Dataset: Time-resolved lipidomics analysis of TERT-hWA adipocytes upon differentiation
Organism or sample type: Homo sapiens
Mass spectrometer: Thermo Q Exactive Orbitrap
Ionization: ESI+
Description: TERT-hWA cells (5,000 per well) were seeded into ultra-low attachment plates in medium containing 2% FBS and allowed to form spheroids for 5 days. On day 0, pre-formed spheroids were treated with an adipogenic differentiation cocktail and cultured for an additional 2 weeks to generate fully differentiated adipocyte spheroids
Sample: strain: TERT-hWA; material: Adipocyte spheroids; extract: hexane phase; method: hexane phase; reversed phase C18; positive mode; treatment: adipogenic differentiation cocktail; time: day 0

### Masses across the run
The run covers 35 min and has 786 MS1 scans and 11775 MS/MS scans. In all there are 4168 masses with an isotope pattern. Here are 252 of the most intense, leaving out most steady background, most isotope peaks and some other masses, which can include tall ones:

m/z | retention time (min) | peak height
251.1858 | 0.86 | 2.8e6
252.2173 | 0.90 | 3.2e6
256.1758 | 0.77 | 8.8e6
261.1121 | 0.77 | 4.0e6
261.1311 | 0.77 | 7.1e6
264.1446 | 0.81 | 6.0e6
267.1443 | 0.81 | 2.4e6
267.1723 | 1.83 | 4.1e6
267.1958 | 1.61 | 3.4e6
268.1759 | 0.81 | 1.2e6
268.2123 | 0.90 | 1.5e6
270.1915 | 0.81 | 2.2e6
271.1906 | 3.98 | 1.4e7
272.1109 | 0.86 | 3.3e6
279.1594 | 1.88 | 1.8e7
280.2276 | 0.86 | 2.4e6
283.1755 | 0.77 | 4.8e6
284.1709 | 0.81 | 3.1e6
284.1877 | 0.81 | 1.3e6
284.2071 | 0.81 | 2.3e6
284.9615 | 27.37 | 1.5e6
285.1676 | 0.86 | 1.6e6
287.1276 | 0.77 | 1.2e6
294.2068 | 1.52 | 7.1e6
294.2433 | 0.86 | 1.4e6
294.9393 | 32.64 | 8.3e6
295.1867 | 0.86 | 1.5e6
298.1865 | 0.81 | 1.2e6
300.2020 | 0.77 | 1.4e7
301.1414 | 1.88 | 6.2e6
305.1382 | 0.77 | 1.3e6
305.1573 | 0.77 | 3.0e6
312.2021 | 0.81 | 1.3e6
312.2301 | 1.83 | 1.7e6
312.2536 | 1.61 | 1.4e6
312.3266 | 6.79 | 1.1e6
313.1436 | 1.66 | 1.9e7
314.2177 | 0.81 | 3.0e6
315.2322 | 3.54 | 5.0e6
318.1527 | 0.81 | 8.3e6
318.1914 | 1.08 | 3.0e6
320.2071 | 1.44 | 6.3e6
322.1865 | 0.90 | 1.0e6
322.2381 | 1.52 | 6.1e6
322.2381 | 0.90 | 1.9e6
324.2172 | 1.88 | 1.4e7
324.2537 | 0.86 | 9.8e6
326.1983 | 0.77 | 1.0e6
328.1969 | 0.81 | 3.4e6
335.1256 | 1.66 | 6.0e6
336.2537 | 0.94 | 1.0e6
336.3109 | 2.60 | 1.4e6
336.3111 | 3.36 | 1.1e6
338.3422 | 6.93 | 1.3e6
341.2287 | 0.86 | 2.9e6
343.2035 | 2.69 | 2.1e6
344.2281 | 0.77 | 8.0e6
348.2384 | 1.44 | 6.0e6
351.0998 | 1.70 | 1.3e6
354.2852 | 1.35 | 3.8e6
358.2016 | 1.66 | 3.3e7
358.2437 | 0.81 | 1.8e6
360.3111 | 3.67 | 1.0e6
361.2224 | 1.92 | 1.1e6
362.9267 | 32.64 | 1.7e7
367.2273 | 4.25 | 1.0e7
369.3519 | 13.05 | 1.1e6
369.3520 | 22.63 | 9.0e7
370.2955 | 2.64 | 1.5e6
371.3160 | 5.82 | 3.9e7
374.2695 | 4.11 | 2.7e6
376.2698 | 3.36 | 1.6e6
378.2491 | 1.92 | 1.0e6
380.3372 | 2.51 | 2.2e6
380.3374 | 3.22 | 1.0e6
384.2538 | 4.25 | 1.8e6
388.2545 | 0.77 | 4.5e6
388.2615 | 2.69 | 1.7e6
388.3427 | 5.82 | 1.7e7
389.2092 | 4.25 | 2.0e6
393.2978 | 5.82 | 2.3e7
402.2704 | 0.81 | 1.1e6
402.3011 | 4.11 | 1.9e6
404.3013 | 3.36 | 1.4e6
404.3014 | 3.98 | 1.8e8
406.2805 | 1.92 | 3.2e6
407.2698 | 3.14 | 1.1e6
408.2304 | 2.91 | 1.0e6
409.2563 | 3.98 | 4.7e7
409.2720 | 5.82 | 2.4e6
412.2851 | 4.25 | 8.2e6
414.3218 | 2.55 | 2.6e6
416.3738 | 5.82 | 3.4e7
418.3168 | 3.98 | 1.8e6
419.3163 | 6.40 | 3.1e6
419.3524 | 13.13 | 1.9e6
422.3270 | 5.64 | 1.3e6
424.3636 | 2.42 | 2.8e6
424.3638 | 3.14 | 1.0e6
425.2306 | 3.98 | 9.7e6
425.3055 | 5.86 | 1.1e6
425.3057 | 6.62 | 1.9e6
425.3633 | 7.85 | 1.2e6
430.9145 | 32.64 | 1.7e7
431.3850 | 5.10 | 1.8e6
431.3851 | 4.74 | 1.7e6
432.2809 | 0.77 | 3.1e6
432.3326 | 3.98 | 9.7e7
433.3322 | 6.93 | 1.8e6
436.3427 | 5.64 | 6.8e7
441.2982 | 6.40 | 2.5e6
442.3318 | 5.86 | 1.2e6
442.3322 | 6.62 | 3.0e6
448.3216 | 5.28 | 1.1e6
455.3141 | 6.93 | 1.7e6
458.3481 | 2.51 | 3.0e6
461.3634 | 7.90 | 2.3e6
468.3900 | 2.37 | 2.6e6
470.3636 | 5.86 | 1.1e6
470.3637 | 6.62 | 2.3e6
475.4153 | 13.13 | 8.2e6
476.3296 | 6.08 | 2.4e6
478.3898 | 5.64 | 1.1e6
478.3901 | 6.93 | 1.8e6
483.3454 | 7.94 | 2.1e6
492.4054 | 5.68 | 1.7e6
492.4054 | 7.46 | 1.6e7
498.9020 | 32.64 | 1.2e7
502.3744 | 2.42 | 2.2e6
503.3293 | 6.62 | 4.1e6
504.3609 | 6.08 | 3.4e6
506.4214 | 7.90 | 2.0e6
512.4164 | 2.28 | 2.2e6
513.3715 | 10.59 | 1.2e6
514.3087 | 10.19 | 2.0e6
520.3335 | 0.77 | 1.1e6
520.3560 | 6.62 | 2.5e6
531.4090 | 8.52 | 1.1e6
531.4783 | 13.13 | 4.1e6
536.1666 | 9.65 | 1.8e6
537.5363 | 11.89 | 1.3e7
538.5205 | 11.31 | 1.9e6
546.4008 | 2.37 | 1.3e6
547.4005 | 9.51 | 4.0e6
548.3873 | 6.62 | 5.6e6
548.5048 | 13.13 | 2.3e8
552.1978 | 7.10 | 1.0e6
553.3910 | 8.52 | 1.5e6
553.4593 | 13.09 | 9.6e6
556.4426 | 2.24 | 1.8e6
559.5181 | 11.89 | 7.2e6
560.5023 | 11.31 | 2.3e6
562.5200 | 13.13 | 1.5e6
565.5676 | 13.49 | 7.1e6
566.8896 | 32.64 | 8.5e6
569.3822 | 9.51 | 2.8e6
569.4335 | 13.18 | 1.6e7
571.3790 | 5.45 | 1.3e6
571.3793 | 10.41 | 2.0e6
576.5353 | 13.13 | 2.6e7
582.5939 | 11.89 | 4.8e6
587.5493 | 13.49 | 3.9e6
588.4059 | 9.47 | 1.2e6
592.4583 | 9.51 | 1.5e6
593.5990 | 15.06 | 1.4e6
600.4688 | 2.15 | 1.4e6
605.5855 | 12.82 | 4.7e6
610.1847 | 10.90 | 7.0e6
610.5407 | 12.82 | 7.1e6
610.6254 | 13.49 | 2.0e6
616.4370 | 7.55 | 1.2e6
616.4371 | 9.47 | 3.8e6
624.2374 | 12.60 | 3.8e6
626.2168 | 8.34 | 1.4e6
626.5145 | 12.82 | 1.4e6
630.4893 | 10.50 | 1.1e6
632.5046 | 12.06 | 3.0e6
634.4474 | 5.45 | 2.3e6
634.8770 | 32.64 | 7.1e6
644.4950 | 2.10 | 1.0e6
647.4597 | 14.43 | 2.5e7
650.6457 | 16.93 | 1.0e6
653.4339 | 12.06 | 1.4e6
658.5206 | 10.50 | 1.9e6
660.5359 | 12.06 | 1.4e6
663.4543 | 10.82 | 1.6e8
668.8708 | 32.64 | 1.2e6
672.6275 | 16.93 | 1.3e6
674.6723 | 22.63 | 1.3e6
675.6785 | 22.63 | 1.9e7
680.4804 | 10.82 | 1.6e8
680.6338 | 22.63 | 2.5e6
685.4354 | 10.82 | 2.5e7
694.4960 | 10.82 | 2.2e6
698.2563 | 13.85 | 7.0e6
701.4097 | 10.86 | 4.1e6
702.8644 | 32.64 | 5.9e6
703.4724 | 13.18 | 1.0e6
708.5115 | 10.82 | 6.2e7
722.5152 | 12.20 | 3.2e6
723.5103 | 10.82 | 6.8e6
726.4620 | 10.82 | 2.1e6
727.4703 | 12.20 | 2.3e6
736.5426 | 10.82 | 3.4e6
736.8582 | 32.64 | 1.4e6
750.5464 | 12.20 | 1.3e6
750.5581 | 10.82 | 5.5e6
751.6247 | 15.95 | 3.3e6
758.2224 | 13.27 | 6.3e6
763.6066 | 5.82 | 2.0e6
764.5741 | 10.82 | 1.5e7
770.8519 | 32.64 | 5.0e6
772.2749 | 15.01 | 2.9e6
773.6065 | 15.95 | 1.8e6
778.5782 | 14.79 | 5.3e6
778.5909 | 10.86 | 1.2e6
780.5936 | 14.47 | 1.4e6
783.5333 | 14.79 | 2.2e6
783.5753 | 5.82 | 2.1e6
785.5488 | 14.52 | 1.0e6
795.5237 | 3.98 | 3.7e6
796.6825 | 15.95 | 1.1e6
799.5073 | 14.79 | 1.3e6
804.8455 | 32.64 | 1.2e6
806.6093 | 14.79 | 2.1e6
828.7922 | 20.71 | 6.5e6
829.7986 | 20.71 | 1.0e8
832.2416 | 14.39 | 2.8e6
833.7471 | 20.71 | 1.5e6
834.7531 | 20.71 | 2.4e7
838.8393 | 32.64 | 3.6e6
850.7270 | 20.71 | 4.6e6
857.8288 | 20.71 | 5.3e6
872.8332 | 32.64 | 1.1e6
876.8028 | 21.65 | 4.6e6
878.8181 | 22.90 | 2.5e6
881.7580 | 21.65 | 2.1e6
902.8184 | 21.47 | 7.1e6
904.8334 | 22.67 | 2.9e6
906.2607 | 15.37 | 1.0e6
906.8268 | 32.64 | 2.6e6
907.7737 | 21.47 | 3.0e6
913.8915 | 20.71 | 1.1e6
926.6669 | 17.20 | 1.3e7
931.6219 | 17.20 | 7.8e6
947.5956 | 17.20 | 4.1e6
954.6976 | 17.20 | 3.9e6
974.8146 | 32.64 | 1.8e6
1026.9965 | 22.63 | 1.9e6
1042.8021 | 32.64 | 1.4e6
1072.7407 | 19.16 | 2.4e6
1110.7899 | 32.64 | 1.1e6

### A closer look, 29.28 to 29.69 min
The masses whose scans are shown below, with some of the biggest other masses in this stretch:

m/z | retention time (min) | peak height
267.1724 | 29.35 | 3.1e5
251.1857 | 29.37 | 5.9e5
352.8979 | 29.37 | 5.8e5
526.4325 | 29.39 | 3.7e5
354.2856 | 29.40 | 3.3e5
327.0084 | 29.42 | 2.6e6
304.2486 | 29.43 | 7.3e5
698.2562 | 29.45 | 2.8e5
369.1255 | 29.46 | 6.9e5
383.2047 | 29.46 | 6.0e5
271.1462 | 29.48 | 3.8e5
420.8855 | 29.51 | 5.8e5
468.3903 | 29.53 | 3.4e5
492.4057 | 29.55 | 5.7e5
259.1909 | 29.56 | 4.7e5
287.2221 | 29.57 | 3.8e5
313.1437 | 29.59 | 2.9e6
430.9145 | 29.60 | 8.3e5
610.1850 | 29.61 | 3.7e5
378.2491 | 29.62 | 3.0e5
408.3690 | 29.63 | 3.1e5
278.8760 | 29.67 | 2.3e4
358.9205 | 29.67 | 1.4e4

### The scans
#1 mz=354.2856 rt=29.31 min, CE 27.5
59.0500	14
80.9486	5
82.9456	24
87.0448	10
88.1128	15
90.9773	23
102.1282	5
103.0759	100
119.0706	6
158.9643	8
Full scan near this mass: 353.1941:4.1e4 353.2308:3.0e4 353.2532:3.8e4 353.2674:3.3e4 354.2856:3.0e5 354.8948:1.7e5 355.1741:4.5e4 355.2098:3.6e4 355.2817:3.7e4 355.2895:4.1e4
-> Tentatively CCCCOCCOCCOCOCCOCCOCCCC (C17H36O6, [M+NH4]+).
Fragment ions:
59.0500 C3H7O+
87.0448 C4H7O2+
103.0759 C5H11O2+
119.0706 C5H11O3+
Possible structures for C17H36O6 [M+NH4]+ (probability):
CCCCOCCOCCOCOCCOCCOCCCC, p=0.61
not listed, p=0.39

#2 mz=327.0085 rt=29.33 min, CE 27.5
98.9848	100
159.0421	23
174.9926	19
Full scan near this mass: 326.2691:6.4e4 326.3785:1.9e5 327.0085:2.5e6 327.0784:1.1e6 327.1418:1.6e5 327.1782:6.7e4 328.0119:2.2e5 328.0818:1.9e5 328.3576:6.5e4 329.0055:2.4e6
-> Tentative composition C9H19Cl3O4P+.

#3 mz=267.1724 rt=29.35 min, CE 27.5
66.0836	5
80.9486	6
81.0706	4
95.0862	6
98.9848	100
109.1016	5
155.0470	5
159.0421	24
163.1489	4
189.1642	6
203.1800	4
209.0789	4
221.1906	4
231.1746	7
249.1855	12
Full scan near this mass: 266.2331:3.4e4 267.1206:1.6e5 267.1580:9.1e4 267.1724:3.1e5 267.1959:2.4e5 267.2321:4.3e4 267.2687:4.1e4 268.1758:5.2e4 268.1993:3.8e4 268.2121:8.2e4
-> Tentatively Tributyl phosphate, CCCCOP(=O)(OCCCC)OCCCC (C12H27O4P, [M+H]+). A better scan would help confirm this. The spectrum may be mixed.
Fragment ions:
81.0706 C6H9+
95.0862 C7H11+
98.9848 H4O4P+ (loss of C12H24)
109.1016 C8H13+
155.0470 C4H12O4P+ (loss of C8H16)
163.1489 C12H19+
Possible structures for C12H27O4P [M+H]+ (probability):
Tributyl phosphate, CCCCOP(=O)(OCCCC)OCCCC, p=0.54
Triisobutyl phosphate, CC(C)COP(=O)(OCC(C)C)OCC(C)C, p=0.05
not listed, p=0.41

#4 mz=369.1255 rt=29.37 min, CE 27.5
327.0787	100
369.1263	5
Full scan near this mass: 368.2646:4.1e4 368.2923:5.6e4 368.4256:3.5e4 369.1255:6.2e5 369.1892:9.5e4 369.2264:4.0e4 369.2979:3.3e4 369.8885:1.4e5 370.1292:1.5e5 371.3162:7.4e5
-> Tentatively 2-Isopropylphenyl diphenyl phosphate, CC(C)c1ccccc1OP(=O)(Oc1ccccc1)Oc1ccccc1 (C21H21O4P, [M+H]+).
Fragment ions:
327.0787 C18H16O4P+ (loss of C3H6)
369.1263 C21H22O4P+ (precursor)
Possible structures for C21H21O4P [M+H]+ (probability):
2-Isopropylphenyl diphenyl phosphate, CC(C)c1ccccc1OP(=O)(Oc1ccccc1)Oc1ccccc1, p=0.57
diphenyl (4-propan-2-ylphenyl) phosphate, CC(C)c1ccc(OP(=O)(Oc2ccccc2)Oc2ccccc2)cc1, p=0.16
not listed, p=0.27

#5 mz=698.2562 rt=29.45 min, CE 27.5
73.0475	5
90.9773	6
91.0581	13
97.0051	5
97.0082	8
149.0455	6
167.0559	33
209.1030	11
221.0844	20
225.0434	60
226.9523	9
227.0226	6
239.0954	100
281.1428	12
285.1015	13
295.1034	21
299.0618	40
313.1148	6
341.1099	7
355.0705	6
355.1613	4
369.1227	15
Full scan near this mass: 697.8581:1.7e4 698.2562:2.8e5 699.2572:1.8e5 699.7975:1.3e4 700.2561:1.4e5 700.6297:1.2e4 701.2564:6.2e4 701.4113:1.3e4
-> Likely siloxane background ion.

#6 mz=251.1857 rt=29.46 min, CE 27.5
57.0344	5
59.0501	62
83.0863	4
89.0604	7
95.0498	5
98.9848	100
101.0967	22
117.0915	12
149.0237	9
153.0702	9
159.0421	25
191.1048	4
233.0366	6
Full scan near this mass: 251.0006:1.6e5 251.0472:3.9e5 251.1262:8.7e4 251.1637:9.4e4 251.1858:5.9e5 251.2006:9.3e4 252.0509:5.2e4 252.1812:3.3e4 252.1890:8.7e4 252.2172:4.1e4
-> Ion C12H27O5+, likely [M+H]+ of C12H26O5; structure open. The spectrum may be mixed.

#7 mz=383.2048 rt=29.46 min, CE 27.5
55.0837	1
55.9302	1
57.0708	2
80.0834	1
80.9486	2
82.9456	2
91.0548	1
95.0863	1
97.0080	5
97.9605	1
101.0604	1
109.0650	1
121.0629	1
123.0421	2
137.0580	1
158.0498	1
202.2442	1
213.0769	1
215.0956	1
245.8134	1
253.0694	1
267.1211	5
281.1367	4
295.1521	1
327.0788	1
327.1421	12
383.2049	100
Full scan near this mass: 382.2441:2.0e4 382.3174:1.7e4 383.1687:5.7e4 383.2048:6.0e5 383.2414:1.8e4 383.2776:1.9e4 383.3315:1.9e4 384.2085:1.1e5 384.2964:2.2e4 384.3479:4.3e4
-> [M+Na]+ of C18H32O7, probably Tributyl citrate, CCCCOC(=O)CC(O)(CC(=O)OCCCC)C(=O)OCCCC.
Fragment ions:
57.0708 C4H9+
91.0548 C7H7+
95.0863 C7H11+
101.0604 C5H9O2+
109.0650 C7H9O+
121.0629 C6H10NaO+
123.0421 C5H8NaO2+
137.0580 C6H10NaO2+
213.0769 C10H13O5+
253.0694 C10H14NaO6+ (loss of C8H18O)
267.1211 C12H20NaO5+ (loss of C6H12O2)
281.1367 C13H22NaO5+ (loss of C5H10O2)
295.1521 C14H24NaO5+ (loss of C4H8O2)
327.1421 C14H24NaO7+ (loss of C4H8)
383.2049 C18H32NaO7+ (precursor)
Possible structures for C18H32O7 [M+Na]+ (probability):
Tributyl citrate, CCCCOC(=O)CC(O)(CC(=O)OCCCC)C(=O)OCCCC, p=0.84
tris(2-methylpropyl) 2-hydroxypropane-1,2,3-tricarboxylate, CC(C)COC(=O)CC(O)(CC(=O)OCC(C)C)C(=O)OCC(C)C, p=0.05
not listed, p=0.11

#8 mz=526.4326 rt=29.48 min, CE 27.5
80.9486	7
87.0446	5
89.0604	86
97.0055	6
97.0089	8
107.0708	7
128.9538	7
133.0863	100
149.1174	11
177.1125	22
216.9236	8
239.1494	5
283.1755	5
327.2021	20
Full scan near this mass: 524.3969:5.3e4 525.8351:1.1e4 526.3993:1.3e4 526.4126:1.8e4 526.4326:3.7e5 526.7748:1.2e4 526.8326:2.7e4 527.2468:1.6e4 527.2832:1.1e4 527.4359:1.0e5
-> Ion C27H60NO8+, likely [M+NH4]+ of C27H56O8; structure open.
Fragment ions:
87.0446 C4H7O2+
107.0708 C4H11O3+
149.1174 C7H17O3+
239.1494 C10H23O6+
283.1755 C12H27O7+
327.2021 C14H31O8+ (loss of C13H29N)
Possible structures for C27H56O8 [M+NH4]+ (probability):
CCCCCCCCCCCCCOCCOCCOCCOCCOCCOCCOCCO, p=0.27
CC(C)CCCCCCCCCCOCCOCCOCCOCCOCCOCCOCCO, p=0.07
CCCCCCCCCCCC(C)OCCOCCOCCOCCOCCOCCOCCO (in silico), p=0.04
not listed, p=0.62

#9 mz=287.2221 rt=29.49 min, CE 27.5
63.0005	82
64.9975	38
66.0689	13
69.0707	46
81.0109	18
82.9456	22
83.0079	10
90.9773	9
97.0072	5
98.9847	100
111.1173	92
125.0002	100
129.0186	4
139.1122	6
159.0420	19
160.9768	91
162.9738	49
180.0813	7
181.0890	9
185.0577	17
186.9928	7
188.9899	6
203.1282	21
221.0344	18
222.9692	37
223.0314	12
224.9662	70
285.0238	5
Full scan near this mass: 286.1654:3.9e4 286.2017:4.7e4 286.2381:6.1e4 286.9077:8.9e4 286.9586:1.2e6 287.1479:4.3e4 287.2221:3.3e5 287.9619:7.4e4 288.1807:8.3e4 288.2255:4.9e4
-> Ion C16H31O4+, likely [M+H]+ of C16H30O4; structure open. Much of the strong signal is not assigned to this ion. The spectrum may be mixed.

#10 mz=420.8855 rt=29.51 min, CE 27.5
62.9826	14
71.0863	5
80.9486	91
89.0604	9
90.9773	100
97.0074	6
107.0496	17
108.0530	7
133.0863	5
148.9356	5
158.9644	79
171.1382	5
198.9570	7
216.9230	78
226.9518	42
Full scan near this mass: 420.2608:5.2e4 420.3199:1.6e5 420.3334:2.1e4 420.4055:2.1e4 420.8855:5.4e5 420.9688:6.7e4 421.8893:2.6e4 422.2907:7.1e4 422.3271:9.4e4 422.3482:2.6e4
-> Likely inorganic or metal-containing ion.

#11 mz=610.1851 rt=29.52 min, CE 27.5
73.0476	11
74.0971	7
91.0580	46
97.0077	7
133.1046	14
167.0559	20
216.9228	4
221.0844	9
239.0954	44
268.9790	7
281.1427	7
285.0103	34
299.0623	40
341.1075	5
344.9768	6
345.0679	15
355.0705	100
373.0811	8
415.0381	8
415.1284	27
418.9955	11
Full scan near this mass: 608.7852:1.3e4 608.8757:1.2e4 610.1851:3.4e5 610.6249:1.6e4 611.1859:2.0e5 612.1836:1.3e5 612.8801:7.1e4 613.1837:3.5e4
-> Likely siloxane background ion.

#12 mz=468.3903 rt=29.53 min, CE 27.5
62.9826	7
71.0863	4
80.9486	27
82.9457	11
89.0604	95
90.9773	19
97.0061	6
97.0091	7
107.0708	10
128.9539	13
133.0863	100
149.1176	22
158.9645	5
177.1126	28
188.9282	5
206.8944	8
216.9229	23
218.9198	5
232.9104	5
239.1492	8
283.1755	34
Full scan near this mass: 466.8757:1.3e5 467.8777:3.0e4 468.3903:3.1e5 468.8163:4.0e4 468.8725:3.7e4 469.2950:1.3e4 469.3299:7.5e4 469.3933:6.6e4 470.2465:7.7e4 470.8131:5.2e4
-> Ion C24H54NO7+, likely [M+NH4]+ of C24H50O7; structure open. Class: Organooxygen compounds.
Fragment ions:
71.0863 C5H11+
107.0708 C4H11O3+
149.1176 C7H17O3+
239.1492 C10H23O6+
283.1755 C12H27O7+ (loss of C12H27N)
Possible structures for C24H50O7 [M+NH4]+ (probability):
Hexaethylene glycol monododecyl ether, CCCCCCCCCCCCOCCOCCOCCOCCOCCOCCO, p=0.29
not listed, p=0.71

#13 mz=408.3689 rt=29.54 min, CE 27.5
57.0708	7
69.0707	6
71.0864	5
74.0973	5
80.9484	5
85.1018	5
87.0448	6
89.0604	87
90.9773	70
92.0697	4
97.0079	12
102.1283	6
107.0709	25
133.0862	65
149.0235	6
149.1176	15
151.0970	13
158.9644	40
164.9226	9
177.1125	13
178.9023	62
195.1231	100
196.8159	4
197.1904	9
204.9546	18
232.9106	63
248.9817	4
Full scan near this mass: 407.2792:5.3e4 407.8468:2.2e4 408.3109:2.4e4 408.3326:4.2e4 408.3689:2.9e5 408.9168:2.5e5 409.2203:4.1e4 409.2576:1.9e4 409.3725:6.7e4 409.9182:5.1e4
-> Tentative composition C22H50NO5+.
Fragment ions:
57.0708 C4H9+
69.0707 C5H9+
71.0864 C5H11+
85.1018 C6H13+
87.0448 C4H7O2+
107.0709 C4H11O3+
149.1176 C7H17O3+
151.0970 C6H15O4+
195.1231 C8H19O5+
197.1904 C13H25O+
Possible structures for C22H46O5 [M+NH4]+ (probability):
2-[2-[2-(2-tetradecoxyethoxy)ethoxy]ethoxy]ethanol, CCCCCCCCCCCCCCOCCOCCOCCOCCO, p=0.43
not listed, p=0.57

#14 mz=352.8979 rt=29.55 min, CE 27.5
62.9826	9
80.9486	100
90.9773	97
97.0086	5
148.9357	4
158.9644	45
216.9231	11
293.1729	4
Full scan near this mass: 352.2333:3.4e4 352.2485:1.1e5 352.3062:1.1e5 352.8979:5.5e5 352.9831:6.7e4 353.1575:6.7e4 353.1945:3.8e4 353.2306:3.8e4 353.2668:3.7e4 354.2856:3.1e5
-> Likely inorganic or metal-containing ion.

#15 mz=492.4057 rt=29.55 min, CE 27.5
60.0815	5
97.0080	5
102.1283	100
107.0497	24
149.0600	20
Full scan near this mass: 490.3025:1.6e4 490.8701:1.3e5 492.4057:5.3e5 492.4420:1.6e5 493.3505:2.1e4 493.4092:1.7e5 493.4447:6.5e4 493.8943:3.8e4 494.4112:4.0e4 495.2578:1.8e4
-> Tentative composition C30H54NO4+.
Fragment ions:
107.0497 C7H7O+
149.0600 C9H9O2+

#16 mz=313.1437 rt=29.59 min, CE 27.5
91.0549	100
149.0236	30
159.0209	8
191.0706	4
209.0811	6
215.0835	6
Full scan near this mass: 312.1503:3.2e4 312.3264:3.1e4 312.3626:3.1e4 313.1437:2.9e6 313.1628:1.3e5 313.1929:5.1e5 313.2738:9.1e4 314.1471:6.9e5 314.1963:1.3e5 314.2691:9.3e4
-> [M+H]+ of C19H20O4; probably Benzyl butyl phthalate, CCCCOC(=O)c1ccccc1C(=O)OCc1ccccc1 or a near isomer. Class: Benzene and substituted derivatives.
Fragment ions:
91.0549 C7H7+
149.0236 C8H5O3+ (loss of C11H16O)
191.0706 C11H11O3+ (loss of C8H10O)
209.0811 C11H13O4+ (loss of C8H8)

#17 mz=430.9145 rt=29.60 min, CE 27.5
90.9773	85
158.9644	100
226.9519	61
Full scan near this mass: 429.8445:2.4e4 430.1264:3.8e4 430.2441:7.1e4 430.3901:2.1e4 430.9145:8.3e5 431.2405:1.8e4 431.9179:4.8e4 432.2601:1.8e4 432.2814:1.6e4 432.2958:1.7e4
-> Likely salt cluster ion.

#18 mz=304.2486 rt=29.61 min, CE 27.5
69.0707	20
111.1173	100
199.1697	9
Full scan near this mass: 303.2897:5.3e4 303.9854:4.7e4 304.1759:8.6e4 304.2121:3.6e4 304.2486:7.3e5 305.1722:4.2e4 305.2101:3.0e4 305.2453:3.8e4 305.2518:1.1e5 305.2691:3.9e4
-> [M+NH4]+ of C16H30O4, probably 2,2,4-Trimethyl-1,3-pentadienol diisobutyrate, CC(C)C(=O)OCC(C)(C)C(OC(=O)C(C)C)C(C)C. Class: Carboxylic acids and derivatives.
Fragment ions:
69.0707 C5H9+
111.1173 C8H15+ (loss of C8H19NO4)
199.1697 C12H23O2+ (loss of C4H11NO2)
Possible structures for C16H30O4 [M+NH4]+ (probability):
2,2,4-Trimethyl-1,3-pentadienol diisobutyrate, CC(C)C(=O)OCC(C)(C)C(OC(=O)C(C)C)C(C)C, p=0.88
(3-butanoyloxy-2,2,4-trimethylpentyl) butanoate, CCCC(=O)OCC(C)(C)C(OC(=O)CCC)C(C)C, p=0.04
not listed, p=0.08

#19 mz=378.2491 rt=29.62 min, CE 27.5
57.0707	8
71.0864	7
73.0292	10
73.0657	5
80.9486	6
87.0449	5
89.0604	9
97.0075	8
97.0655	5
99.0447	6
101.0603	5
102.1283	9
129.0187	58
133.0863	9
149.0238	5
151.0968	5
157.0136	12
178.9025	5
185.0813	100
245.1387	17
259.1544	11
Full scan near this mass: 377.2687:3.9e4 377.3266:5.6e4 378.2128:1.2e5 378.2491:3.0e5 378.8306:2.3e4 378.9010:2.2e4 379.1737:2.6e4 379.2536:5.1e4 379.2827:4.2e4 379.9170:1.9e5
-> [M+NH4]+ of C18H32O7, probably Tributyl citrate, CCCCOC(=O)CC(O)(CC(=O)OCCCC)C(=O)OCCCC.
Fragment ions:
57.0707 C4H9+
71.0864 C5H11+
73.0292 C3H5O2+
73.0657 C4H9O+
87.0449 C4H7O2+
89.0604 C4H9O2+
97.0655 C6H9O+
99.0447 C5H7O2+
101.0603 C5H9O2+
129.0187 C5H5O4+
133.0863 C6H13O3+
149.0238 C8H5O3+
151.0968 C6H15O4+
157.0136 C6H5O5+
185.0813 C9H13O4+
245.1387 C12H21O5+ (loss of C6H15NO2)
259.1544 C13H23O5+ (loss of C5H13NO2)
Possible structures for C18H32O7 [M+NH4]+ (probability):
Tributyl citrate, CCCCOC(=O)CC(O)(CC(=O)OCCCC)C(=O)OCCCC, p=0.78
tris(2-methylpropyl) 2-hydroxypropane-1,2,3-tricarboxylate, CC(C)COC(=O)CC(O)(CC(=O)OCC(C)C)C(=O)OCC(C)C, p=0.05
not listed, p=0.17

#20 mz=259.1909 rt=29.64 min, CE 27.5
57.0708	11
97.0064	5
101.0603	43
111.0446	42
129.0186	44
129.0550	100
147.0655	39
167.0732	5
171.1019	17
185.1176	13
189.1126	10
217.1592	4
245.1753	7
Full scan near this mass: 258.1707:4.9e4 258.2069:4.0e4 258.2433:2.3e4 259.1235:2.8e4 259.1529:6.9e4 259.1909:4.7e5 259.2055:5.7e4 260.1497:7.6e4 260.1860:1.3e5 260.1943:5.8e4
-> Ion C14H27O4+, likely [M+H]+ of C14H26O4; structure open.
Fragment ions:
57.0708 C4H9+
101.0603 C5H9O2+ (loss of C9H18O2)
111.0446 C6H7O2+
129.0550 C6H9O3+ (loss of C8H18O)
147.0655 C6H11O4+ (loss of C8H16)
171.1019 C9H15O3+ (loss of C5H12O)
185.1176 C10H17O3+ (loss of C4H10O)
189.1126 C9H17O4+ (loss of C5H10)
245.1753 C13H25O4+ (loss of CH2)

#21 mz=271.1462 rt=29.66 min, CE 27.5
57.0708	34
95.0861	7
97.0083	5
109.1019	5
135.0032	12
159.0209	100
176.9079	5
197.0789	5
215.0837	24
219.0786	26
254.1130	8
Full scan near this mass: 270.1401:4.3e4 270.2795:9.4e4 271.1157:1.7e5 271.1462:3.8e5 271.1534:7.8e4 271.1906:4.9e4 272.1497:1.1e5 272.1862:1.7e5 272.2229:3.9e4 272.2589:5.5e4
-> Tentative composition C14H24O3P+. The call may need more than this one scan. The spectrum may be mixed.
Fragment ions:
57.0708 C4H9+
95.0861 C7H11+ (loss of C7H13O3P)
109.1019 C8H13+ (loss of C6H11O3P)
159.0209 C6H8O3P+ (loss of C8H16)
215.0837 C10H16O3P+ (loss of C4H8)
Possible structures for C14H23O3P [M+H]+ (probability):
(2,4-ditert-butylphenyl) dihydrogen phosphite, CC(C)(C)c1ccc(OP(O)O)c(C(C)(C)C)c1, p=0.23
not listed, p=0.77

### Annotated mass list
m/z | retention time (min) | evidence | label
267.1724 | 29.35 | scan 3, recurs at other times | tentatively Tributyl phosphate, C12H27O4P [M+H]+ (the spectrum may be mixed), usually a lab contaminant (perhaps background, or a peak's tail)
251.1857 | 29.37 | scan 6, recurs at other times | probably C12H26O5 [M+H]+ (the spectrum may be mixed) (perhaps background, or a peak's tail)
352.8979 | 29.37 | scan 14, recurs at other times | probably an inorganic or metal-containing ion (perhaps background, or a peak's tail)
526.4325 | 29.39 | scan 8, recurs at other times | probably C27H56O8 [M+NH4]+ (perhaps background, or a peak's tail)
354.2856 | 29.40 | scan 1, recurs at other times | tentatively CCCCOCCOCCOCOCCOCCOCCCC, C17H36O6 [M+NH4]+, usually a lab contaminant (perhaps background, or a peak's tail)
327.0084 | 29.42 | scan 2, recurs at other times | tentatively C9H19Cl3O4P+ (perhaps background, or a peak's tail)
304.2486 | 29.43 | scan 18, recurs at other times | likely 2,2,4-Trimethyl-1,3-pentadienol diisobutyrate, C16H30O4 [M+NH4]+, usually a lab contaminant (perhaps background, or a peak's tail)
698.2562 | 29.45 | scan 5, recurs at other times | probably a siloxane background ion (perhaps background, or a peak's tail)
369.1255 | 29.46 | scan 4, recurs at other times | tentatively 2-Isopropylphenyl diphenyl phosphate, C21H21O4P [M+H]+, usually a lab contaminant (perhaps background, or a peak's tail)
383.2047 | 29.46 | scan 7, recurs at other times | likely Tributyl citrate, C18H32O7 [M+Na]+, usually a lab contaminant (perhaps background, or a peak's tail)
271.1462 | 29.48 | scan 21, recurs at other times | tentatively C14H24O3P+ (the spectrum may be mixed) (perhaps background, or a peak's tail)
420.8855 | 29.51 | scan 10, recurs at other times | probably an inorganic or metal-containing ion (perhaps background, or a peak's tail)
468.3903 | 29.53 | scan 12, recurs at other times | probably C24H50O7 [M+NH4]+ (perhaps background, or a peak's tail)
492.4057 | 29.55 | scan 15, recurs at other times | tentatively C30H54NO4+ (perhaps background, or a peak's tail)
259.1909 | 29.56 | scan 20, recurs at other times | probably C14H26O4 [M+H]+ (perhaps background, or a peak's tail)
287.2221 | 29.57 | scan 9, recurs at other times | probably C16H30O4 [M+H]+ (the spectrum may be mixed) (perhaps background, or a peak's tail)
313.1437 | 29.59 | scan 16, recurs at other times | likely Benzyl butyl phthalate or an isomer, C19H20O4 [M+H]+, usually a lab contaminant (perhaps background, or a peak's tail)
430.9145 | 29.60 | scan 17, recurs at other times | probably a salt cluster ion (perhaps background, or a peak's tail)
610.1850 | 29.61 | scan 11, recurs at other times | probably a siloxane background ion (perhaps background, or a peak's tail)
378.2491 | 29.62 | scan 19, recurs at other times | likely Tributyl citrate, C18H32O7 [M+NH4]+, usually a lab contaminant (perhaps background, or a peak's tail)
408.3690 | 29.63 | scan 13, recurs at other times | tentatively C22H50NO5+ (perhaps background, or a peak's tail)
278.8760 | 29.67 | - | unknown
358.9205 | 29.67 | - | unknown